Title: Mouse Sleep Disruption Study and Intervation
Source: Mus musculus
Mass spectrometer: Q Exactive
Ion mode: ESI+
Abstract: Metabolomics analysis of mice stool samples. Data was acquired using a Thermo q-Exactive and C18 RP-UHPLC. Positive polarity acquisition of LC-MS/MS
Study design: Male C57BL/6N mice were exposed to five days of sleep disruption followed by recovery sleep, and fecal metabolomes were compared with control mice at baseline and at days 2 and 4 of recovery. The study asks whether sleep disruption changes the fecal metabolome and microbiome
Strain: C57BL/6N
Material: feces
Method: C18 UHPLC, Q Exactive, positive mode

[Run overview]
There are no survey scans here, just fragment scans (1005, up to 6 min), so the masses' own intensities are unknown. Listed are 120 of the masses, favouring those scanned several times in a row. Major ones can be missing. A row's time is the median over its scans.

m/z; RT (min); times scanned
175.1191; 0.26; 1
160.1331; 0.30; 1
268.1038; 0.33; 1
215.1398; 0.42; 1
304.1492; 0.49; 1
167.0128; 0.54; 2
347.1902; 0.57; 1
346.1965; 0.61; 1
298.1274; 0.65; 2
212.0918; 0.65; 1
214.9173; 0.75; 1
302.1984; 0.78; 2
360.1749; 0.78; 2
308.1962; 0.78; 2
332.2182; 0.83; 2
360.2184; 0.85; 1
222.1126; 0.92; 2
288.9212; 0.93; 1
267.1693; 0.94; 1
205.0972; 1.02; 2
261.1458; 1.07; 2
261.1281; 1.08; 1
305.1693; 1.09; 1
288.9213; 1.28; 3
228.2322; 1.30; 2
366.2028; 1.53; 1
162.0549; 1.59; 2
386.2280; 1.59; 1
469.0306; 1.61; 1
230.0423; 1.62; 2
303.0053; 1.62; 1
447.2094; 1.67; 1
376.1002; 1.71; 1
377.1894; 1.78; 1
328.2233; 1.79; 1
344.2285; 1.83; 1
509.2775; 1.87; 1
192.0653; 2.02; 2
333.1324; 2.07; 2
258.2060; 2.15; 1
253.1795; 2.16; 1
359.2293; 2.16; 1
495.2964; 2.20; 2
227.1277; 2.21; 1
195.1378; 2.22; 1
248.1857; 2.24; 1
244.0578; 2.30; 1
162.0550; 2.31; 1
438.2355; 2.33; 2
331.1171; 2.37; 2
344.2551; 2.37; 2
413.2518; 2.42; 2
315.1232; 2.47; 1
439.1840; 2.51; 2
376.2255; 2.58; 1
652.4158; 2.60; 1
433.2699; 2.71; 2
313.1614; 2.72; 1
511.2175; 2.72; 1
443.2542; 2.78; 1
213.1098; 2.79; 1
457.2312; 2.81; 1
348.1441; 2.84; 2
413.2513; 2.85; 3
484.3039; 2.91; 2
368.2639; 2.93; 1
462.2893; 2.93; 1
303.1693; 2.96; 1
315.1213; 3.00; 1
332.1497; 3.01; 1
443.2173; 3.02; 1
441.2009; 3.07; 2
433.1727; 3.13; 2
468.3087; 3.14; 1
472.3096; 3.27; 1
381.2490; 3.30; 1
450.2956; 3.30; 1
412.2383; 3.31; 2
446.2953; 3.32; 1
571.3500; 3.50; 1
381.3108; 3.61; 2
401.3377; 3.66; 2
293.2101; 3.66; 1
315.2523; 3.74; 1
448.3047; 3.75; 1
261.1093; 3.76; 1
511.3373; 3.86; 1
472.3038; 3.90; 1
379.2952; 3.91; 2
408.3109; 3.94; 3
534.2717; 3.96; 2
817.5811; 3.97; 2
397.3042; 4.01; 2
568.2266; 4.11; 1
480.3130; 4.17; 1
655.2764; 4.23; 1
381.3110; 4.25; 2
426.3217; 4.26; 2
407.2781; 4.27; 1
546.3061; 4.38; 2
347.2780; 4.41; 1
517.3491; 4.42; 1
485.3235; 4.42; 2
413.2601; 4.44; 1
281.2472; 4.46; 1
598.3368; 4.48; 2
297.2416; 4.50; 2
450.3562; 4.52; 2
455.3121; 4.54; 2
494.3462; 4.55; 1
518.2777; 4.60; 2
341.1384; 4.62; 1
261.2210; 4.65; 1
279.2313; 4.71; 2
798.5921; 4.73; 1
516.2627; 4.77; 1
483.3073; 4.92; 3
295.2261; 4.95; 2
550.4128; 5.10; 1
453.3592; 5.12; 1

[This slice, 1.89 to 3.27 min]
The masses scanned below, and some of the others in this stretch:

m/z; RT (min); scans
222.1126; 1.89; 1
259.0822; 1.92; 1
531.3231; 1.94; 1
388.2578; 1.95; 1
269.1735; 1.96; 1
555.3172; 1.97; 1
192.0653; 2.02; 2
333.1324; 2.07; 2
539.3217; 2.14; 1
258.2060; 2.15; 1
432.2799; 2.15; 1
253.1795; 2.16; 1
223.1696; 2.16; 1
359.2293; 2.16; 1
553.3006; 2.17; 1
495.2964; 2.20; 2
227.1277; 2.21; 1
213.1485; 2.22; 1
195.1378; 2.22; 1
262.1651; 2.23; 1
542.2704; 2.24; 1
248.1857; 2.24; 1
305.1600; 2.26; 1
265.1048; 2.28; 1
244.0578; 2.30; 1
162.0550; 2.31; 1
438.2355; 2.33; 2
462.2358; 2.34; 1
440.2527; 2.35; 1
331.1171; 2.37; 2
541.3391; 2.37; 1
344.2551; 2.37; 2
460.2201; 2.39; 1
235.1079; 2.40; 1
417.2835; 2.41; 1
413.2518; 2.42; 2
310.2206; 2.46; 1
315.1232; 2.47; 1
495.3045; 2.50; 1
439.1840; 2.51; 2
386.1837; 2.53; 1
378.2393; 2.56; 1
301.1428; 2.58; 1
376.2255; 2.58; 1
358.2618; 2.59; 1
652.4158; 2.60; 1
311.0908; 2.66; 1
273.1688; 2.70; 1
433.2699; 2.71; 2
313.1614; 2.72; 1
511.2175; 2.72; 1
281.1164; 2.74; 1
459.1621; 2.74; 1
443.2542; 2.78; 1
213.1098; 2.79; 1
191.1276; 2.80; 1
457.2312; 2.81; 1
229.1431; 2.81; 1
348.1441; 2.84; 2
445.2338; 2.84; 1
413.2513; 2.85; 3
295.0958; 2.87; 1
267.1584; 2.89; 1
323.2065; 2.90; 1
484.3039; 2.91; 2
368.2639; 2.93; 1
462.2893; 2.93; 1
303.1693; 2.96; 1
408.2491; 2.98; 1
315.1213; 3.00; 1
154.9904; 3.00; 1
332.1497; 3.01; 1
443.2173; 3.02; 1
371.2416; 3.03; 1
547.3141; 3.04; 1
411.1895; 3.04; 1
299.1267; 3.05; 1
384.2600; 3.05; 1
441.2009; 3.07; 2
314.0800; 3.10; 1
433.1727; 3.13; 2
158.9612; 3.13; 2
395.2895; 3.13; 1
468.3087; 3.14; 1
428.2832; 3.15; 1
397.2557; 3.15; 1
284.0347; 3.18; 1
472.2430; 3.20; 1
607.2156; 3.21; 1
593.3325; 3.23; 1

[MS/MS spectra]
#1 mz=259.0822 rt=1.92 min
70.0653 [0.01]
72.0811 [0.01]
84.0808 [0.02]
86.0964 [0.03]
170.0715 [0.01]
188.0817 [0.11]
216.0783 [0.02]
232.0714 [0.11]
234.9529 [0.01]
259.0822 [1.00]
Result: Likely formula C12H10N4O3 ([M+H]+, ion C12H11N4O3+). (p = 0.95).
Assigned peaks:
170.0715 C10H8N3+ loss of C2H3NO3
188.0817 C10H10N3O+ loss of C2HNO2
232.0714 C11H10N3O3+ loss of HCN
259.0822 precursor
Candidates for C12H10N4O3 [M+H]+, with the chance of each:
8-methoxy-7-methyl-1H-benzo[g]pteridine-2,4-dione, COc1cc2nc3[nH]c(=O)[nH]c(=O)c3nc2cc1C, p=9%
11-hydroxylumichrome, Cc1cc2nc3[nH]c(=O)[nH]c(=O)c3nc2cc1CO, p=7%
other, p=84%

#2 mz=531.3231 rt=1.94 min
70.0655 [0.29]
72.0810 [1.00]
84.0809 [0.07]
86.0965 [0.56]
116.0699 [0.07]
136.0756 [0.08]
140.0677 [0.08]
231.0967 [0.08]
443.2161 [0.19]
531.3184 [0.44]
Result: Small ions: 116.0699 C5H10NO2+, 86.0965 C5H12N+, 84.0809 C5H10N+, 72.0810 C4H10N+, 70.0655 C4H8N+. No confident formula. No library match.

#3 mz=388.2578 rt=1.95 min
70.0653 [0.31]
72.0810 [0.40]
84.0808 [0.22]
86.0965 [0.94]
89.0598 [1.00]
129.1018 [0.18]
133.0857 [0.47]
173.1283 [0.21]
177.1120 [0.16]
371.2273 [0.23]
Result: Small ions: 89.0598 C4H9O2+, 86.0965 C5H12N+, 84.0808 C5H10N+, 72.0810 C4H10N+, 70.0653 C4H8N+. No confident formula. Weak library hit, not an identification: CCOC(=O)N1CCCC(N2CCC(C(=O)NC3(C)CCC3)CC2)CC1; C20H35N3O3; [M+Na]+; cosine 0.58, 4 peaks.

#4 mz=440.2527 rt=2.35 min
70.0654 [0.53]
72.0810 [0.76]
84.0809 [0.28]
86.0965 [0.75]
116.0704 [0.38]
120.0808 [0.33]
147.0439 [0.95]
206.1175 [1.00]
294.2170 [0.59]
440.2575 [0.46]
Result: Likely formula C25H33N3O4 ([M+H]+, ion C25H34N3O4+). (p = 0.90).
Assigned peaks:
70.0654 C4H8N+
72.0810 C4H10N+
84.0809 C5H10N+
86.0965 C5H12N+
116.0704 C5H10NO2+
120.0808 C8H10N+
147.0439 C9H7O2+
206.1175 C12H16NO2+
294.2170 C16H28N3O2+ loss of C9H6O2
440.2575 precursor
Candidates for C25H33N3O4 [M+H]+, with the chance of each:
O=C(C=Cc1ccc(O)cc1)NCCCCNCCCNC(=O)CCc1ccc(O)cc1 (in silico), p=6%
NCCCCN(CCCNC(=O)CCc1ccc(O)cc1)C(=O)C=Cc1ccc(O)cc1 (in silico), p=4%
other, p=90%

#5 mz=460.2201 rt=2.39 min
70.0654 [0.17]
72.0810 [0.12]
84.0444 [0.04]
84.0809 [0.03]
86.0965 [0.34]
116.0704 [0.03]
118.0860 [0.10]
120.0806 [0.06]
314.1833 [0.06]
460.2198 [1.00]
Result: Likely formula C25H31N3O4 ([M+Na]+, ion C25H31N3NaO4+). This ion alone may not settle the call. (p = 0.90).
Assigned peaks:
70.0654 C4H8N+
72.0810 C4H10N+
84.0444 C4H6NO+
84.0809 C5H10N+
86.0965 C5H12N+
116.0704 C5H10NO2+
118.0860 C5H12NO2+
120.0806 C8H10N+
314.1833 C16H25N3NaO2+ loss of C9H6O2
460.2198 precursor

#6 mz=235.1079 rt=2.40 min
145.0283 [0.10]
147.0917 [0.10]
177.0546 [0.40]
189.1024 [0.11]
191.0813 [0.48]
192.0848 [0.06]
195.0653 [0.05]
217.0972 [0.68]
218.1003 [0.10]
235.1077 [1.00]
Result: Tentatively 4-(2-hydroxyethyl)-6,7-dimethyl-1H-quinoxaline-2,3-dione, Cc1cc2[nH]c(=O)c(=O)n(CCO)c2cc1C (C12H14N2O3, [M+H]+). (p = 0.60).
Assigned peaks:
145.0283 C9H5O2+ loss of C3H10N2O
147.0917 C9H11N2+ loss of C3H4O3
177.0546 C10H9O3+ loss of C2H6N2
189.1024 C11H13N2O+ loss of CH2O2
191.0813 C10H11N2O2+ loss of C2H4O
217.0972 C12H13N2O2+ loss of H2O
235.1077 precursor
Candidates for C12H14N2O3 [M+H]+, with the chance of each:
4-(2-hydroxyethyl)-6,7-dimethyl-1H-quinoxaline-2,3-dione, Cc1cc2[nH]c(=O)c(=O)n(CCO)c2cc1C, p=60%
6-methyl-4-morpholin-4-yl-1H-furo[3,4-c]pyridin-3-one, Cc1cc2c(c(N3CCOCC3)n1)C(=O)OC2, p=6%
other, p=34%

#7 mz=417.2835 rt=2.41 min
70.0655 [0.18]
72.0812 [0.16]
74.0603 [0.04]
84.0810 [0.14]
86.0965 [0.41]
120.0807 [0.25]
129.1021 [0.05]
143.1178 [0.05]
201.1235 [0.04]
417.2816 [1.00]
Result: Small ions: 120.0807 C8H10N+, 86.0965 C5H12N+, 84.0810 C5H10N+, 74.0603 C3H8NO+, 72.0812 C4H10N+, 70.0655 C4H8N+. No confident formula. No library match.

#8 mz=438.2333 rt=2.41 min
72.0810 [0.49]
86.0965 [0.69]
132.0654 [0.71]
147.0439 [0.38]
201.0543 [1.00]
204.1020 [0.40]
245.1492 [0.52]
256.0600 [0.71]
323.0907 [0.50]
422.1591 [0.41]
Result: Small ions: 132.0654 C5H10NO3+, 86.0965 C5H12N+, 72.0810 C4H10N+. No confident formula. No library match.

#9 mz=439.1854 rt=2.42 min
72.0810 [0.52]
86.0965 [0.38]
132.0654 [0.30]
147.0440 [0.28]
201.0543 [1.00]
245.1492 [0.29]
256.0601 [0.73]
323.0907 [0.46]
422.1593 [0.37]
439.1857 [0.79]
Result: Tentative composition C24H27N2O6+. (p = 0.88).
Assigned peaks:
72.0810 C4H10N+
86.0965 C5H12N+
132.0654 C5H10NO3+
147.0440 C9H7O2+
201.0543 C12H9O3+
256.0601 C14H10NO4+ loss of C10H17NO2
323.0907 C19H15O5+ loss of C5H12N2O
422.1593 C24H24NO6+ loss of NH3
439.1857 precursor

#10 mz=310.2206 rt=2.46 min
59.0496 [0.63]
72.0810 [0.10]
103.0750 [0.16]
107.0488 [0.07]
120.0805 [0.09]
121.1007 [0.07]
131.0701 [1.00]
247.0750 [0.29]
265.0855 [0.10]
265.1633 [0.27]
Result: Precursor loses C2H7N to 265.1633. Small ions: 121.1007 C9H13+, 120.0805 C8H10N+, 72.0810 C4H10N+, 59.0496 C3H7O+. Ranked ion formulas (unconfirmed): C14H32NO6+, score 0.28. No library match.

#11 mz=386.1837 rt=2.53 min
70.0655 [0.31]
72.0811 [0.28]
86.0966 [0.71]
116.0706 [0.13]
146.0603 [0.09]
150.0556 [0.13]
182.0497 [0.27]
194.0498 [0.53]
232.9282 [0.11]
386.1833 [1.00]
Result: Small ions: 116.0706 C5H10NO2+, 86.0966 C5H12N+, 72.0811 C4H10N+, 70.0655 C4H8N+. No confident formula. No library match.

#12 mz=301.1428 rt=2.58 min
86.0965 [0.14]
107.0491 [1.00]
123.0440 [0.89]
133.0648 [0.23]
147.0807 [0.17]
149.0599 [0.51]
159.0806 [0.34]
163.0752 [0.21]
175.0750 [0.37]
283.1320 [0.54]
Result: The ion is best explained as C18H21O4+.
Assigned peaks:
107.0491 C7H7O+ loss of C11H14O3
123.0440 C7H7O2+ loss of C11H14O2
133.0648 C9H9O+ loss of C9H12O3
147.0807 C10H11O+ loss of C8H10O3
149.0599 C9H9O2+ loss of C9H12O2
159.0806 C11H11O+ loss of C7H10O3
163.0752 C10H11O2+ loss of C8H10O2
175.0750 C11H11O2+ loss of C7H10O2
283.1320 C18H19O3+ loss of H2O

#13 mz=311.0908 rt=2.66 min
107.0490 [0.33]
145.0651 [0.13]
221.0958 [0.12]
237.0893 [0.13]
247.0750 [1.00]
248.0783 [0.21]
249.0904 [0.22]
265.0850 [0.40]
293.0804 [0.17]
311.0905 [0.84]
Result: Likely formula C18H14O5 ([M+H]+, ion C18H15O5+). (p = 0.93).
Assigned peaks:
107.0490 C7H7O+
145.0651 C10H9O+ loss of C8H6O4
221.0958 C16H13O+ loss of C2H2O4
247.0750 C17H11O2+ loss of CH2O2 + H2O
249.0904 C17H13O2+ loss of CH2O3
265.0850 C17H13O3+ loss of CH2O2
293.0804 C18H13O4+ loss of H2O
311.0905 precursor

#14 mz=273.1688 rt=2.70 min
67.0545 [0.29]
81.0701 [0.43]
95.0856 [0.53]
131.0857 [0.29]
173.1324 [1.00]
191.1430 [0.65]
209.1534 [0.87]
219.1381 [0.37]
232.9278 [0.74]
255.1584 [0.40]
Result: Likely formula C14H24O5 ([M+H]+, ion C14H25O5+). (p = 0.95).
Assigned peaks:
67.0545 C5H7+
81.0701 C6H9+ loss of C8H16O5
95.0856 C7H11+ loss of C7H14O5
131.0857 C10H11+
173.1324 C13H17+
191.1430 C13H19O+
209.1534 C13H21O2+ loss of CH2O2 + H2O
219.1381 C14H19O2+ loss of 3 H2O
255.1584 C14H23O4+ loss of H2O

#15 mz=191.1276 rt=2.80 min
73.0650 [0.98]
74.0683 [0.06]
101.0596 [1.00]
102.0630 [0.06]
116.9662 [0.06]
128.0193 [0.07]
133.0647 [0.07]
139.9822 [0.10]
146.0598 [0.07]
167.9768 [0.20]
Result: Likely formula C9H18O4 ([M+H]+, ion C9H19O4+). (p = 0.92).
Assigned peaks:
73.0650 C4H9O+ loss of C5H10O3
101.0596 C5H9O2+ loss of C4H10O2
Candidates for C9H18O4 [M+H]+, with the chance of each:
1-(1-methoxypropan-2-yloxy)propan-2-yl acetate, COCC(C)OCC(C)OC(C)=O, p=35%
other, p=65%

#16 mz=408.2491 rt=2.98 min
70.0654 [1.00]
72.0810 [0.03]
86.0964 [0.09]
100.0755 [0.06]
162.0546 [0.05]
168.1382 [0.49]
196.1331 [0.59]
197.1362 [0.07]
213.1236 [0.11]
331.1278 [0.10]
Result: Likely formula C21H33N3O5 ([M+H]+, ion C21H34N3O5+). (p = 0.97).
Assigned peaks:
70.0654 C4H8N+
86.0964 C5H12N+
100.0755 C5H10NO+
162.0546 C9H8NO2+
168.1382 C10H18NO+
196.1331 C11H18NO2+
213.1236 C10H17N2O3+ loss of C11H17NO2
Candidates for C21H33N3O5 [M+H]+, with the chance of each:
CC(C)CCC(=O)N1CCCC1C(=O)N1CCCC1C(=O)N1CCCC1C(=O)O (in silico), p=20%
other, p=80%

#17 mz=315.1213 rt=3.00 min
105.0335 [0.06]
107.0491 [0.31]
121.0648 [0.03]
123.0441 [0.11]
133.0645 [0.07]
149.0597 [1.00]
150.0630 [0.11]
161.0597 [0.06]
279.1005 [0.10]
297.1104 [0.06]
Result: Likely formula C18H18O5 ([M+H]+, ion C18H19O5+). (p = 0.99). Class: Furanoid lignans.
Assigned peaks:
105.0335 C7H5O+
107.0491 C7H7O+
123.0441 C7H7O2+ loss of C11H12O3
133.0645 C9H9O+ loss of C9H10O4
149.0597 C9H9O2+ loss of C9H10O3
161.0597 C10H9O2+ loss of C8H10O3
279.1005 C18H15O3+ loss of 2 H2O
Candidates for C18H18O5 [M+H]+, with the chance of each:
4-Hydroxyenterolactone, O=C1OCC(Cc2cccc(O)c2)C1Cc1ccc(O)c(O)c1, p=23%
4'-Hydroxyenterolactone, O=C1OCC(Cc2ccc(O)c(O)c2)C1Cc1cccc(O)c1, p=20%
5-Hydroxyenterolactone, O=C1OCC(Cc2cccc(O)c2)C1Cc1cc(O)cc(O)c1, p=6%
2'-Hydroxyenterolactone, O=C1OCC(Cc2cccc(O)c2O)C1Cc1cccc(O)c1, p=5%
other, p=46%

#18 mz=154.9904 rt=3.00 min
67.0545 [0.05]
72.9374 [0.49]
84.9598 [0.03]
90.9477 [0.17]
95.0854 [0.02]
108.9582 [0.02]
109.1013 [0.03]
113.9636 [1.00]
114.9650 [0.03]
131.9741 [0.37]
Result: Likely inorganic or metal-containing ion. (p = 0.80)

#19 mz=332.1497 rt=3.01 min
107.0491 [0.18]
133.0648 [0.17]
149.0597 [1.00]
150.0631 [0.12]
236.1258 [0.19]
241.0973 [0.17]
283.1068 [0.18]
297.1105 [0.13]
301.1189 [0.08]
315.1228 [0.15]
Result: Likely formula C18H18O5 ([M+NH4]+, ion C18H22NO5+). (p = 0.99).
Assigned peaks:
107.0491 C7H7O+
133.0648 C9H9O+ loss of C9H13NO4
149.0597 C9H9O2+ loss of C9H13NO3
297.1105 C18H17O4+ loss of H2O + NH3
315.1228 C18H19O5+ loss of NH3

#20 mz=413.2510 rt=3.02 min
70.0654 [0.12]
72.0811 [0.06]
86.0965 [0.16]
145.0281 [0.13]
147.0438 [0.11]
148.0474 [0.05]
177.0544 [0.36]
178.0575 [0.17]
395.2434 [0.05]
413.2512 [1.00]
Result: Small ions: 86.0965 C5H12N+, 72.0811 C4H10N+, 70.0654 C4H8N+. No confident formula. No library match.

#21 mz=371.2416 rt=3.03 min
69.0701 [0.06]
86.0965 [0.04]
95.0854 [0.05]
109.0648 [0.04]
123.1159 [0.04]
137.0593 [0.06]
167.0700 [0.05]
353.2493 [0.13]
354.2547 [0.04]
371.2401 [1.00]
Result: Small ions: 109.0648 C7H9O+, 95.0854 C7H11+, 86.0965 C5H12N+, 69.0701 C5H9+. No confident formula. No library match.

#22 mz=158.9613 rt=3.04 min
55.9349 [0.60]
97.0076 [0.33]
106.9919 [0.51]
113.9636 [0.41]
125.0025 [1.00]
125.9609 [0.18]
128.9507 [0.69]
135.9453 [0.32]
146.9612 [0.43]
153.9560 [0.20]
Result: Likely salt cluster ion. (p = 0.80)

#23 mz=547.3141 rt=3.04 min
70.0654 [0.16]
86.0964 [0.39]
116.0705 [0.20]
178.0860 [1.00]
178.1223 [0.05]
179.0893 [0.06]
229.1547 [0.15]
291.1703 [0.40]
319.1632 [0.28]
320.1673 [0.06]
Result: Likely formula C28H42N4O7 ([M+H]+, ion C28H43N4O7+). (p = 0.92).
Assigned peaks:
70.0654 C4H8N+
86.0964 C5H12N+
116.0705 C5H10NO2+
178.0860 C10H12NO2+
178.1223 C11H16NO+
229.1547 C11H21N2O3+
291.1703 C16H23N2O3+

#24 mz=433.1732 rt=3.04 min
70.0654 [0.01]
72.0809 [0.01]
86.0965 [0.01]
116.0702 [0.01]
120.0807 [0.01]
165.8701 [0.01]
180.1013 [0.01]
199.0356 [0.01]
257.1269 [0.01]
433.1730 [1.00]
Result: Tentative composition C23H26N2NaO5+. (p = 0.65).
Assigned peaks:
70.0654 C4H8N+
72.0809 C4H10N+
86.0965 C5H12N+
116.0702 C5H10NO2+
120.0807 C8H10N+
180.1013 C10H14NO2+
257.1269 C13H18N2NaO2+ loss of C10H8O3
433.1730 precursor

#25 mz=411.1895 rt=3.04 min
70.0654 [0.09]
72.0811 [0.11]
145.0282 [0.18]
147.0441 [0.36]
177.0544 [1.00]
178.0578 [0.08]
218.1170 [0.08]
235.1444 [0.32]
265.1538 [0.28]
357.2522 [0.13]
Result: Likely COc1cc(C=CC(=O)NCCCCNC(=O)C=Cc2ccc(O)cc2)ccc1O (C23H26N2O5, [M+H]+). (p = 0.70).
Assigned peaks:
70.0654 C4H8N+
72.0811 C4H10N+
145.0282 C9H5O2+
147.0441 C9H7O2+ coumaroyl acylium
177.0544 C10H9O3+ feruloyl acylium
218.1170 C13H16NO2+ (piece *CCCCNC(=O)C=Cc1ccc(O)cc1)
235.1444 C13H19N2O2+ (piece *NCCCCNC(=O)C=Cc1ccc(O)cc1)
265.1538 C14H21N2O3+ loss of C9H6O2
Candidates for C23H26N2O5 [M+H]+, with the chance of each:
COc1cc(C=CC(=O)NCCCCNC(=O)C=Cc2ccc(O)cc2)ccc1O, p=70%
Coumaroyl feruloylputrescine, COc1cc(C=CC(=O)N(CCCCN)C(=O)C=Cc2ccc(O)cc2)ccc1O, p=4%
other, p=26%

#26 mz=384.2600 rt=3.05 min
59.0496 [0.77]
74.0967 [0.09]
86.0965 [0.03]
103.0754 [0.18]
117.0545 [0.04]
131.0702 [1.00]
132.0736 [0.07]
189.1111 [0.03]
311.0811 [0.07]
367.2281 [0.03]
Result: Likely formula C17H34O8 ([M+NH4]+, ion C17H38NO8+). (p = 0.97).
Assigned peaks:
59.0496 C3H7O+
103.0754 C5H11O2+
131.0702 C6H11O3+

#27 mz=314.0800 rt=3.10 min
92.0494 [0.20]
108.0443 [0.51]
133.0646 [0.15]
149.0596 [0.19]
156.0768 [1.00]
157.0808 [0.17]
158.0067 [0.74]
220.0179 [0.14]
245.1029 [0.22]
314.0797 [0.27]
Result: Ranked ion formulas (unconfirmed): C12H16N3O5S+, score 0.68. The first would be C12H15N3O5S as [M+H]+. Under C12H16N3O5S+: fragment formulas: 220.0179 C9H6N3O2S+, 156.0768 C6H10N3O2+, 149.0596 C9H9O2+, 133.0646 C9H9O+, 108.0443 C6H6NO+, 92.0494 C6H6N+. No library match.

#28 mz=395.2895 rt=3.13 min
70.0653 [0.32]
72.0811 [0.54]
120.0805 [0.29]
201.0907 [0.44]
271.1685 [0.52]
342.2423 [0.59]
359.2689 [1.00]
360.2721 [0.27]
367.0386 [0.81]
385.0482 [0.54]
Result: Likely formula C22H38N2O4 ([M+H]+, ion C22H39N2O4+). (p = 0.89).
Assigned peaks:
70.0653 C4H8N+
72.0811 C4H10N+
120.0805 C8H10N+
201.0907 C13H13O2+
342.2423 C22H32NO2+ loss of 2 H2O + NH3
359.2689 C22H35N2O2+ loss of 2 H2O

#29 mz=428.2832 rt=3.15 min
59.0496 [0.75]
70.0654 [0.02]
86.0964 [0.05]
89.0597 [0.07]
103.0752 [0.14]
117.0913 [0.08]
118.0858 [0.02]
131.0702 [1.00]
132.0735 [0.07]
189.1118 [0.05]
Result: Likely formula C19H38O9 ([M+NH4]+, ion C19H42NO9+). (p = 0.86).
Assigned peaks:
59.0496 C3H7O+
89.0597 C4H9O2+
103.0752 C5H11O2+
117.0913 C6H13O2+
131.0702 C6H11O3+
189.1118 C9H17O4+

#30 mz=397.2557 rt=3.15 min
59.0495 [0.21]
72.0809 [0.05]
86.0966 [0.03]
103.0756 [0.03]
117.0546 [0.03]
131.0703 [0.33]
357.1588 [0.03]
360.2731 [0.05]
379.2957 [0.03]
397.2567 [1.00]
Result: Likely formula C20H38O6 ([M+Na]+, ion C20H38NaO6+). This ion alone may not settle the call. (p = 0.79).
Assigned peaks:
59.0495 C3H7O+
103.0756 C5H11O2+
117.0546 C5H9O3+
131.0703 C6H11O3+
397.2567 precursor

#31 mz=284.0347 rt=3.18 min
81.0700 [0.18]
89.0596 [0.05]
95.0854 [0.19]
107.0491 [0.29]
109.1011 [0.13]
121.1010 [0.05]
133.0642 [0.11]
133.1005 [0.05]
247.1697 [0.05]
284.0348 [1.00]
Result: Small ions: 107.0491 C7H7O+, 81.0700 C6H9+. No confident formula. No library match.

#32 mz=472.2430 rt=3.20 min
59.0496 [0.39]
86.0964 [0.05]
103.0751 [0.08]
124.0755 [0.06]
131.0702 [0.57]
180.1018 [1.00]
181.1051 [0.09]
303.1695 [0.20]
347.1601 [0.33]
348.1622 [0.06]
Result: Tentative composition C25H34N3O6+. This ion alone may not settle the call. (p = 0.64).
Assigned peaks:
59.0496 C3H7O+
86.0964 C5H12N+
103.0751 C5H11O2+
124.0755 C7H10NO+
131.0702 C6H11O3+
180.1018 C10H14NO2+
303.1695 C17H23N2O3+ loss of C8H11NO3
347.1601 C18H23N2O5+ loss of C7H11NO

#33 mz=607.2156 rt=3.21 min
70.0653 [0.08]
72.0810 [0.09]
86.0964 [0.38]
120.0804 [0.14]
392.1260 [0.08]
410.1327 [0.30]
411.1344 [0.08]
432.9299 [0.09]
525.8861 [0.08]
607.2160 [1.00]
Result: Small ions: 120.0804 C8H10N+, 86.0964 C5H12N+, 72.0810 C4H10N+, 70.0653 C4H8N+. No confident formula. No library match.

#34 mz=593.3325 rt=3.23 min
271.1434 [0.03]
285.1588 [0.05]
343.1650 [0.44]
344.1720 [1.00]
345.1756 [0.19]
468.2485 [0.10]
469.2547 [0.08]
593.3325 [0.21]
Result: Likely formula C33H44N4O6 ([M+H]+, ion C33H45N4O6+). (p = 0.74).
Assigned peaks:
285.1588 C17H21N2O2+
343.1650 C19H23N2O4+
344.1720 C19H24N2O4+•
468.2485 C26H34N3O5+ loss of C7H11NO
593.3325 precursor
Candidates for C33H44N4O6 [M+H]+, with the chance of each:
CCC1=C(C)C(Cc2[nH]c(C=C3N=C(CC4NC(=O)C(C)C4CC)C(C)=C3CCC(=O)O)c(CCC(=O)O)c2C)NC1=O (in silico), p=16%
other, p=84%

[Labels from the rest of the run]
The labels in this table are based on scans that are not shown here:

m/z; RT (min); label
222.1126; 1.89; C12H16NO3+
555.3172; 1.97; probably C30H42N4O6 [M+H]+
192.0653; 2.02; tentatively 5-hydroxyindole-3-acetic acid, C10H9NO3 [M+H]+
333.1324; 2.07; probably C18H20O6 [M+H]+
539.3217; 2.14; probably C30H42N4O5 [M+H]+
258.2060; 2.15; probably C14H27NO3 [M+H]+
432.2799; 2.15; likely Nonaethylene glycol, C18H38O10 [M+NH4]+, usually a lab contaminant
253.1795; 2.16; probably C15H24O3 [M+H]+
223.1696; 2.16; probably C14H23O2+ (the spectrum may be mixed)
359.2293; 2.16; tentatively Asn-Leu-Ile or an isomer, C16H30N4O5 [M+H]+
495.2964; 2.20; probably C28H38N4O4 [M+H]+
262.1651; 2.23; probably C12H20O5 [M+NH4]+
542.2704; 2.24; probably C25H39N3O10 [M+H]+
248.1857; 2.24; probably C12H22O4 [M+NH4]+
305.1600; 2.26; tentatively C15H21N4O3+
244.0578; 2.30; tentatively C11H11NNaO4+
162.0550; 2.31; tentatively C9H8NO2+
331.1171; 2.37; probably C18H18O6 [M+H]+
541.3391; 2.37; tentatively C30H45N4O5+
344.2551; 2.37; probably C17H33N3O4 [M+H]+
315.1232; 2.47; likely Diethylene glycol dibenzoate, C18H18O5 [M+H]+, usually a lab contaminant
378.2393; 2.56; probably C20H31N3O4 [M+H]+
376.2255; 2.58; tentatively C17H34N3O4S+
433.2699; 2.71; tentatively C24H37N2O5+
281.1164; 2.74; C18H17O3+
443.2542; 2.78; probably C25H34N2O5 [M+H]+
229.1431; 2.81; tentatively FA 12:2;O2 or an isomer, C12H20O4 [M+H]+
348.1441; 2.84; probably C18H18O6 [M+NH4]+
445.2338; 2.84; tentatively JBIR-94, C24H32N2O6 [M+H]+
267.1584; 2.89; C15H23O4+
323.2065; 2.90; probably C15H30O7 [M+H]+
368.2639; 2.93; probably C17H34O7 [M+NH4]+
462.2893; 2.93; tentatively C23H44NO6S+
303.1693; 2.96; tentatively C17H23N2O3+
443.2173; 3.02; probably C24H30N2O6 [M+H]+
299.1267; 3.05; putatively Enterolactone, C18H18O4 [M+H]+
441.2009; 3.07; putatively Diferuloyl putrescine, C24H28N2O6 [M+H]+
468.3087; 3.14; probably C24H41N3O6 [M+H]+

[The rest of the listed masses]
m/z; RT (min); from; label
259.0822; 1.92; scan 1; probably C12H10N4O3 [M+H]+
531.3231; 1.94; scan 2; no label
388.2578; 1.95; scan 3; no label
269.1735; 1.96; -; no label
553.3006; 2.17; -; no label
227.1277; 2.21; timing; probably [M+H-H2O]+ of the molecule that gives 262.1651 (C12H20O5)
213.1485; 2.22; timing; probably [M+H-H2O]+ of the molecule that gives 248.1857 (C12H22O4)
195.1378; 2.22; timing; probably [M+H-2H2O]+ of the molecule that gives 248.1857 (C12H22O4)
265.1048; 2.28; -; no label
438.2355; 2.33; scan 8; no label
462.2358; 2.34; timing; probably [M+Na]+ of the molecule that gives 440.2527 (C25H33N3O4)
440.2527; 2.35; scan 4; probably C25H33N3O4 [M+H]+
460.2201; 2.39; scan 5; probably C25H31N3O4 [M+Na]+
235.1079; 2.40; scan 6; tentatively 4-(2-hydroxyethyl)-6,7-dimethyl-1H-quinoxaline-2,3-dione, C12H14N2O3 [M+H]+
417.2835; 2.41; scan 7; no label
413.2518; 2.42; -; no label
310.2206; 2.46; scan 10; no label
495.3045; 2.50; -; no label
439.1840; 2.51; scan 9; tentatively C24H27N2O6+
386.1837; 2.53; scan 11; no label
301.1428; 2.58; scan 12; C18H21O4+
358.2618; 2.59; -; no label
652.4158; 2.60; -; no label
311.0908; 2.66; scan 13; probably C18H14O5 [M+H]+
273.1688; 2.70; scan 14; probably C14H24O5 [M+H]+
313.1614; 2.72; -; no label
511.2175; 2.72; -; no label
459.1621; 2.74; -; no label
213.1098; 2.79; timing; probably [M+Na]+ of the molecule that gives 191.1276 (C9H18O4)
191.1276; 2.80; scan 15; probably C9H18O4 [M+H]+
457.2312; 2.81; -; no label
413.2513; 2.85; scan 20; no label
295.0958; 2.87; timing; probably [M+H-2H2O]+ of the molecule that gives 348.1441 (C18H18O6)
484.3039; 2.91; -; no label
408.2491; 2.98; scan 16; probably C21H33N3O5 [M+H]+
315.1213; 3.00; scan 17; probably C18H18O5 [M+H]+
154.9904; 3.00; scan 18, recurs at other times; probably an inorganic or metal-containing ion (perhaps background, or a peak's tail)
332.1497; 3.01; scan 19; probably C18H18O5 [M+NH4]+
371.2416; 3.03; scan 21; no label
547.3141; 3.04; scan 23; probably C28H42N4O7 [M+H]+
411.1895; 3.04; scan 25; likely COc1cc(C=CC(=O)NCCCCNC(=O)C=Cc2ccc(O)cc2)ccc1O, C23H26N2O5 [M+H]+
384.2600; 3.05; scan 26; probably C17H34O8 [M+NH4]+
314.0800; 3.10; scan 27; no label
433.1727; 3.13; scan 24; tentatively C23H26N2NaO5+
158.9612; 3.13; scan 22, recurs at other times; probably a salt cluster ion (perhaps background, or a peak's tail)
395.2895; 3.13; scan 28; probably C22H38N2O4 [M+H]+
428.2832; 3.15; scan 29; probably C19H38O9 [M+NH4]+
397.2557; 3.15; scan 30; probably C20H38O6 [M+Na]+
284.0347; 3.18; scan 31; no label
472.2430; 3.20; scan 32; tentatively C25H34N3O6+
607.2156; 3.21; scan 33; no label
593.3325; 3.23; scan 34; probably C33H44N4O6 [M+H]+

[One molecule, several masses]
- At 2.23 min, 2 masses probably come from one molecule, C12H20O5: 262.1651 [M+NH4]+ and 227.1277 [M+H-H2O]+.
- At 2.24 min, 3 masses probably come from one molecule, C12H22O4: 248.1857 [M+NH4]+, 213.1485 [M+H-H2O]+ and 195.1378 [M+H-2H2O]+.
- At 2.35 min, 2 masses probably come from one molecule, C25H33N3O4: 440.2527 [M+H]+ and 462.2358 [M+Na]+.
- At 2.80 min, 2 masses probably come from one molecule, C9H18O4: 191.1276 [M+H]+ and 213.1098 [M+Na]+.
- At 2.84 min, 2 masses probably come from one molecule, C18H18O6: 348.1441 [M+NH4]+ and 295.0958 [M+H-2H2O]+.